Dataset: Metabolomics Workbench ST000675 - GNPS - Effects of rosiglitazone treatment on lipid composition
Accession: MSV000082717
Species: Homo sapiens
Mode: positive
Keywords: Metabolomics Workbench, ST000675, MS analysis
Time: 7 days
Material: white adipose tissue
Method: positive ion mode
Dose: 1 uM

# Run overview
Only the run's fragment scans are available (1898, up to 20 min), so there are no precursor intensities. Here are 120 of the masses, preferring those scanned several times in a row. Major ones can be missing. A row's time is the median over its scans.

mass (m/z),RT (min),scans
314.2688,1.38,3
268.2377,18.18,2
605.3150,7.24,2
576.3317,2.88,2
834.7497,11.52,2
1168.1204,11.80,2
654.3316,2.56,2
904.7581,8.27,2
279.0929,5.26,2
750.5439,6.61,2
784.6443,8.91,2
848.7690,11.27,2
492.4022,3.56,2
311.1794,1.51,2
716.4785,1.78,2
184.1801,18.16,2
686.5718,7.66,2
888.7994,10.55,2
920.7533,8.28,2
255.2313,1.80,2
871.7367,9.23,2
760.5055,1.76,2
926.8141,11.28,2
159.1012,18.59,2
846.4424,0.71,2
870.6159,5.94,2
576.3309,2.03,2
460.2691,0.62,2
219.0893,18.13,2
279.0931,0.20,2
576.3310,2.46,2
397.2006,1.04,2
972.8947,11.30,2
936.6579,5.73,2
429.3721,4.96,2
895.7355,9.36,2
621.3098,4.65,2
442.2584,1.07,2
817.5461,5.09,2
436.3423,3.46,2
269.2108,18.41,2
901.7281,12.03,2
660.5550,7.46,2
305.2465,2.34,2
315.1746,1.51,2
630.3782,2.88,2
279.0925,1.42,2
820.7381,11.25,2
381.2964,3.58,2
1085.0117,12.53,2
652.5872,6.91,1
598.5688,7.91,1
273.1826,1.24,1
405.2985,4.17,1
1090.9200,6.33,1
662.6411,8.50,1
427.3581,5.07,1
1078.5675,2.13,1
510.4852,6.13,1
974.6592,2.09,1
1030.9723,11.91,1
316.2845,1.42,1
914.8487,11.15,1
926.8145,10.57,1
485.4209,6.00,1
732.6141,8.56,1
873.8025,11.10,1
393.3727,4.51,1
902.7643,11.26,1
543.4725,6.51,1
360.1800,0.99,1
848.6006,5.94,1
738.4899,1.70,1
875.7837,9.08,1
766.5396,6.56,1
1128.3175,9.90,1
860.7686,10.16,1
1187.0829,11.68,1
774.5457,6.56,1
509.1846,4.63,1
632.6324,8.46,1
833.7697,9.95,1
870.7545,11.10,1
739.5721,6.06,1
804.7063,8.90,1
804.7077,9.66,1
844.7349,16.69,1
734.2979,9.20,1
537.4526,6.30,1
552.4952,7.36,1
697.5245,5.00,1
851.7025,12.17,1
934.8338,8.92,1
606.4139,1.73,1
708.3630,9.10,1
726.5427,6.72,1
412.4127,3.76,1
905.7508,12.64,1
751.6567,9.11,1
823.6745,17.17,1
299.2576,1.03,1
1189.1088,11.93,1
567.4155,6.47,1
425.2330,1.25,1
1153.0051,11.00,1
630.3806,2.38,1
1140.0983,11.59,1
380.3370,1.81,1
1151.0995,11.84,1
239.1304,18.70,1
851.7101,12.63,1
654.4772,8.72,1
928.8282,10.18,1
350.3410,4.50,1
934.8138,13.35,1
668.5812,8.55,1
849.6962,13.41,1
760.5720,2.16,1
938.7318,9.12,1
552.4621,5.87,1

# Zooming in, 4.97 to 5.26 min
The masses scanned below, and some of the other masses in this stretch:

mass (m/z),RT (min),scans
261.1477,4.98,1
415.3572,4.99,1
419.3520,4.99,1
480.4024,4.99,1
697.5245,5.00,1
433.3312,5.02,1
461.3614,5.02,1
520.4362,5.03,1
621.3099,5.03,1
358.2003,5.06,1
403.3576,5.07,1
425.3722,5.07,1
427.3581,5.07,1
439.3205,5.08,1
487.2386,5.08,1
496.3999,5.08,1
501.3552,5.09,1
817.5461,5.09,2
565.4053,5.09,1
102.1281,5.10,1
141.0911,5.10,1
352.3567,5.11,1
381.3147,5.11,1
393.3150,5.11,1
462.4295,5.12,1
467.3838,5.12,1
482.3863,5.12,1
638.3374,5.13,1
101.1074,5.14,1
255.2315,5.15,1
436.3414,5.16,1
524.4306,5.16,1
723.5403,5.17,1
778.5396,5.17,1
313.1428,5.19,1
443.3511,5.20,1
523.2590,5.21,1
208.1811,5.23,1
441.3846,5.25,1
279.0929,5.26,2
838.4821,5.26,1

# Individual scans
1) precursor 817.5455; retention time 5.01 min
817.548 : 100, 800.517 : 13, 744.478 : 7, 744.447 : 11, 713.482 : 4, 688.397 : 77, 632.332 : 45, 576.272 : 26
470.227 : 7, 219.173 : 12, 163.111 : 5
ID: Best ion formula, uncertain: C48H73N4O7+. A better scan would help confirm this.
Annotated peaks: 163.111 C11H15O+ | 470.227 C25H32N3O6+ | 576.272 C32H38N3O7+ | 632.332 C36H46N3O7+ | 688.397 C40H54N3O7+ | 800.517 C48H70N3O7+ | 817.548 C48H73N4O7+ (precursor)

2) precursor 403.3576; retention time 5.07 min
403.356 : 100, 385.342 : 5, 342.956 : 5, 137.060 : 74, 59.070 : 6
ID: [M+H]+ of C27H46O2; probably delta-Tocopherol, Cc1cc(O)cc2c1OC(C)(CCCC(C)CCCC(C)CCCC(C)C)CC2 or a near isomer.
Annotated peaks: 137.060 C8H9O2+ | 403.356 C27H47O2+ (precursor)
Candidates for C27H46O2 [M+H]+, with the chance of each: delta-Tocopherol, Cc1cc(O)cc2c1OC(C)(CCCC(C)CCCC(C)CCCC(C)C)CC2: 48% | Cc1cc2c(cc1O)CCC(C)(CCCC(C)CCCC(C)CCCC(C)C)O2: 9% | Cc1c(O)ccc2c1CCC(C)(CCCC(C)CCCC(C)CCCC(C)C)O2: 6% | none of these: 37%

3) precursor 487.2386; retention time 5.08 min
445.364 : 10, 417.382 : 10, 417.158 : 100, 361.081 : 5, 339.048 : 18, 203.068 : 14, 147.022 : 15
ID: Best ion formula, uncertain: C24H41O6P2+. A better scan would help confirm this.
Annotated peaks: 417.158 C19H31O6P2+
Candidates for C24H40O6P2 [M+H]+, with the chance of each: CC(C)(C)COP1OCC2(CO1)COP(Oc1ccc(C(C)(C)C)cc1C(C)(C)C)OC2 (in silico): 13% | none of these: 87%

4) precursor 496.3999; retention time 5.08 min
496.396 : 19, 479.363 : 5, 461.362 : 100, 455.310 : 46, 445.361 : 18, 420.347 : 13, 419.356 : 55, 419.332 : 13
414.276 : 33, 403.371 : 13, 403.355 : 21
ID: Best ion formula, uncertain: C29H54NO5+.

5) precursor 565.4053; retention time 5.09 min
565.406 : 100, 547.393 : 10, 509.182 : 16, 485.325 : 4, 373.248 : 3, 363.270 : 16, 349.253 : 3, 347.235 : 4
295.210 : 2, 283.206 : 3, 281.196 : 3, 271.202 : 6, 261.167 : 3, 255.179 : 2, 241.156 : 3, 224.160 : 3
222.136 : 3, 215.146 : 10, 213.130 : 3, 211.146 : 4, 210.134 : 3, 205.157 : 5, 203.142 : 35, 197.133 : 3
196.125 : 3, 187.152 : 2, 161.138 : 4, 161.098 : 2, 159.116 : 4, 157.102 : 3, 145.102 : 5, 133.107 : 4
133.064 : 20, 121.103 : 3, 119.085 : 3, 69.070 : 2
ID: Composition C40H53O2+; not identified further. A better scan would help confirm this.

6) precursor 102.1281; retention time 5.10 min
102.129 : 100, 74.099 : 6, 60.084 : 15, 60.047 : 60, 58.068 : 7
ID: Best ion formula, uncertain: C6H16N+.

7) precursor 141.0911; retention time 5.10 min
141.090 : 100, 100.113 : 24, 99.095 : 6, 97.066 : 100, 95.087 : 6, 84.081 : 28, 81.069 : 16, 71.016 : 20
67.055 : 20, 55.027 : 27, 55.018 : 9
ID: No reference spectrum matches. No formula scored well. Mass differences fit C2H4O2 to 81.069. Fragments with one fitting formula: 97.066 C6H9O+, 84.081 C5H10N+, 81.069 C6H9+, 55.018 C3H3O+. Possible markers: 84.081 (lysine or pipecolate immonium).

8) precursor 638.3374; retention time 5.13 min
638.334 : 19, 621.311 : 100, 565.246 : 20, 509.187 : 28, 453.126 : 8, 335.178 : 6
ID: Best ion formula, uncertain: C33H54NO7P2+.
Annotated peaks: 509.187 C25H35O7P2+ | 565.246 C29H43O7P2+ | 621.311 C33H51O7P2+ | 638.334 C33H54NO7P2+ (precursor)
Candidates for C33H50O7P2 [M+NH4]+, with the chance of each: CC(C)(C)c1ccc(OP2OCC3(CO2)COP(=O)(Oc2ccc(C(C)(C)C)cc2C(C)(C)C)OC3)c(C(C)(C)C)c1: 37% | none of these: 63%

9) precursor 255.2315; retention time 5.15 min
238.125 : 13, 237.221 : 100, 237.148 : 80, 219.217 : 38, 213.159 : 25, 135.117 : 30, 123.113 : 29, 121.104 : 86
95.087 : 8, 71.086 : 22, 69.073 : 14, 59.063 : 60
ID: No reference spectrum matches. No formula scored well. Mass differences fit H2O to 237.221. Fragments with one fitting formula: 71.086 C5H11+.

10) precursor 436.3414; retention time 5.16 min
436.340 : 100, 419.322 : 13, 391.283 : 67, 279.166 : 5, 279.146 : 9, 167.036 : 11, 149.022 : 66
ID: Composition C26H46NO4+; not identified further. A better scan would help confirm this.

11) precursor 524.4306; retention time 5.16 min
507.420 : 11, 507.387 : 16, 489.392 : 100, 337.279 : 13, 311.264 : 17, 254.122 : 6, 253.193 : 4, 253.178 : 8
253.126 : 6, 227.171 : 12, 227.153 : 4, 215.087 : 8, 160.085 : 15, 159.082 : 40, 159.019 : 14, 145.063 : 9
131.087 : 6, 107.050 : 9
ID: Composition C31H58NO5+; not identified further. A better scan would help confirm this.

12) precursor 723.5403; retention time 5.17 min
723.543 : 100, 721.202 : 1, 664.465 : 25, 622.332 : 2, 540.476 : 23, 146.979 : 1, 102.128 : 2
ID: Probably SM 34:2;O2, C39H77N2O6P, as [M+Na]+.
Annotated peaks: 102.128 C6H16N+ | 664.465 C36H68NNaO6P+ | 723.543 C39H77N2NaO6P+ (precursor)

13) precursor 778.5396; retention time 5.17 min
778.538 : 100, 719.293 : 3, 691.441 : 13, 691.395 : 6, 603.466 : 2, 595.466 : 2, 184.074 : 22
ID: PC 36:6, C44H76NO8P, [M+H]+; phosphatidylcholine by its class-specific fragments.
Annotated peaks: 184.074 C5H15NO4P+ | 778.538 C44H77NO8P+ (precursor)

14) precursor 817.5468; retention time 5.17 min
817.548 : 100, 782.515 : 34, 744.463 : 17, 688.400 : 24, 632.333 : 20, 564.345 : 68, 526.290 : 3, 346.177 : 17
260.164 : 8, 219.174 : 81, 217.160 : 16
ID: Ion C48H73N4O7+, likely [M+NH4]+ of C48H69N3O7; structure open.
Annotated peaks: 217.160 C15H21O+ | 219.174 C15H23O+ | 260.164 C16H22NO2+ | 346.177 C18H24N3O4+ | 526.290 C29H40N3O6+ | 564.345 C33H46N3O5+ | 632.333 C36H46N3O7+ | 688.400 C40H54N3O7+ | 744.463 C44H62N3O7+ | 782.515 C48H68N3O6+ | 817.548 C48H73N4O7+ (precursor)
Candidates for C48H69N3O7 [M+NH4]+, with the chance of each: CC(C)(C)c1cc(Cn2c(=O)n(Cc3cc(C(C)(C)C)c(O)c(C(C)(C)C)c3)c(=O)n(C(O)c3cc(C(C)(C)C)c(O)c(C(C)(C)C)c3)c2=O)cc(C(C)(C)C)c1O (in silico): 12% | CC(C)(C)c1cc(Cn2c(=O)n(Cc3cc(C(C)(C)C)c(O)c(C(C)(C)C)c3)c(=O)n(Cc3cc(C(C)(C)C)c(O)c(C(C)(C)CO)c3)c2=O)cc(C(C)(C)C)c1O (in silico): 4% | none of these: 84%

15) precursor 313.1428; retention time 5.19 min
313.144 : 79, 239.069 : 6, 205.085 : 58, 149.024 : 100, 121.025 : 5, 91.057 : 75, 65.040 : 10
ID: [M+H]+ of C19H20O4; probably Benzyl butyl phthalate, CCCCOC(=O)c1ccccc1C(=O)OCc1ccccc1 or a near isomer. Likely class: Benzene and substituted derivatives.
Annotated peaks: 149.024 C8H5O3+ | 205.085 C12H13O3+ | 239.069 C15H11O3+ | 313.144 C19H21O4+ (precursor)
Candidates for C19H20O4 [M+H]+, with the chance of each: Benzyl butyl phthalate, CCCCOC(=O)c1ccccc1C(=O)OCc1ccccc1: 45% | none of these: 55%

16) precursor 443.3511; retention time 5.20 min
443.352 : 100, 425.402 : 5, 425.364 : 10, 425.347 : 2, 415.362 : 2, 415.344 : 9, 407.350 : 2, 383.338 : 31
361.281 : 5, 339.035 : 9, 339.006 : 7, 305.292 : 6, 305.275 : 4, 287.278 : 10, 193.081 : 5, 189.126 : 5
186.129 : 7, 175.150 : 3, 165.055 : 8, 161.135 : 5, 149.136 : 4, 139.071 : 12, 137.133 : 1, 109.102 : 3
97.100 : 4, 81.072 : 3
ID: Best ion formula, uncertain: C29H47O3+.

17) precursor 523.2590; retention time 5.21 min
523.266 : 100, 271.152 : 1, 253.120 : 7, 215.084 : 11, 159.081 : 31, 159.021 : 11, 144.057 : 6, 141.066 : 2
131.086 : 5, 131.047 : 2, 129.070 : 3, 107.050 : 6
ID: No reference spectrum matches. No formula scored well. Fragments with one fitting formula: 131.086 C10H11+, 129.070 C10H9+.

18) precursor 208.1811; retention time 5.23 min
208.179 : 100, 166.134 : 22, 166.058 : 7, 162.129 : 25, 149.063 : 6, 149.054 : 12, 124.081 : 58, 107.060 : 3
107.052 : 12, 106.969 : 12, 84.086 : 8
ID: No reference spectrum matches. No formula scored well. Mass differences fit C3H6 to 166.134. Fragments with one fitting formula: 166.134 C9H16N3+, 162.129 C11H16N+, 107.060 C6H7N2+.

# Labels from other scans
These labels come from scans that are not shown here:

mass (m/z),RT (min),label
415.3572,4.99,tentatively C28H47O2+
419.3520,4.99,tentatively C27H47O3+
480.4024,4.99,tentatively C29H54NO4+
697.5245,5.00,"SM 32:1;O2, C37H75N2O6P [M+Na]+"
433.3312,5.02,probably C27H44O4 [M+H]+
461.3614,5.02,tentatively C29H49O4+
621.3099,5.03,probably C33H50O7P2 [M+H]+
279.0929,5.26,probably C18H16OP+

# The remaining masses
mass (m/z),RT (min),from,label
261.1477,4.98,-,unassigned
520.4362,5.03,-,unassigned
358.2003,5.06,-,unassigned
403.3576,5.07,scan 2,"likely delta-Tocopherol or an isomer, C27H46O2 [M+H]+"
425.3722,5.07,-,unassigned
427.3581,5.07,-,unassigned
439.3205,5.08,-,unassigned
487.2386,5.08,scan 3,tentatively C24H41O6P2+
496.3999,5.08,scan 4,tentatively C29H54NO5+
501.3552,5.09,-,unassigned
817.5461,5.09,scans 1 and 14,probably C48H69N3O7 [M+NH4]+
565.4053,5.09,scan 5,probably C40H53O2+
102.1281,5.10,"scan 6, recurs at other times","tentatively C6H16N+ (perhaps background, or a peak's tail)"
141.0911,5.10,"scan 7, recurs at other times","unassigned (perhaps background, or a peak's tail)"
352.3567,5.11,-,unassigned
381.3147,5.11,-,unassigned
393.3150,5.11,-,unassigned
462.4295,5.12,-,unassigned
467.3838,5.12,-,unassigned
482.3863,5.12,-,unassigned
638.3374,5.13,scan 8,tentatively C33H54NO7P2+
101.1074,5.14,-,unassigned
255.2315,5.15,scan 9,unassigned
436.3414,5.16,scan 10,probably C26H46NO4+
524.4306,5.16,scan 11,probably C31H58NO5+
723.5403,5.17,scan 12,"likely SM 34:2;O2, C39H77N2O6P [M+Na]+"
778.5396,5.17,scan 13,"PC 36:6, C44H76NO8P [M+H]+"
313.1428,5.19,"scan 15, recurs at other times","likely Benzyl butyl phthalate or an isomer, C19H20O4 [M+H]+, usually a lab contaminant (perhaps background, or a peak's tail)"
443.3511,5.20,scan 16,tentatively C29H47O3+
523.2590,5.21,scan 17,unassigned
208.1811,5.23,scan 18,unassigned
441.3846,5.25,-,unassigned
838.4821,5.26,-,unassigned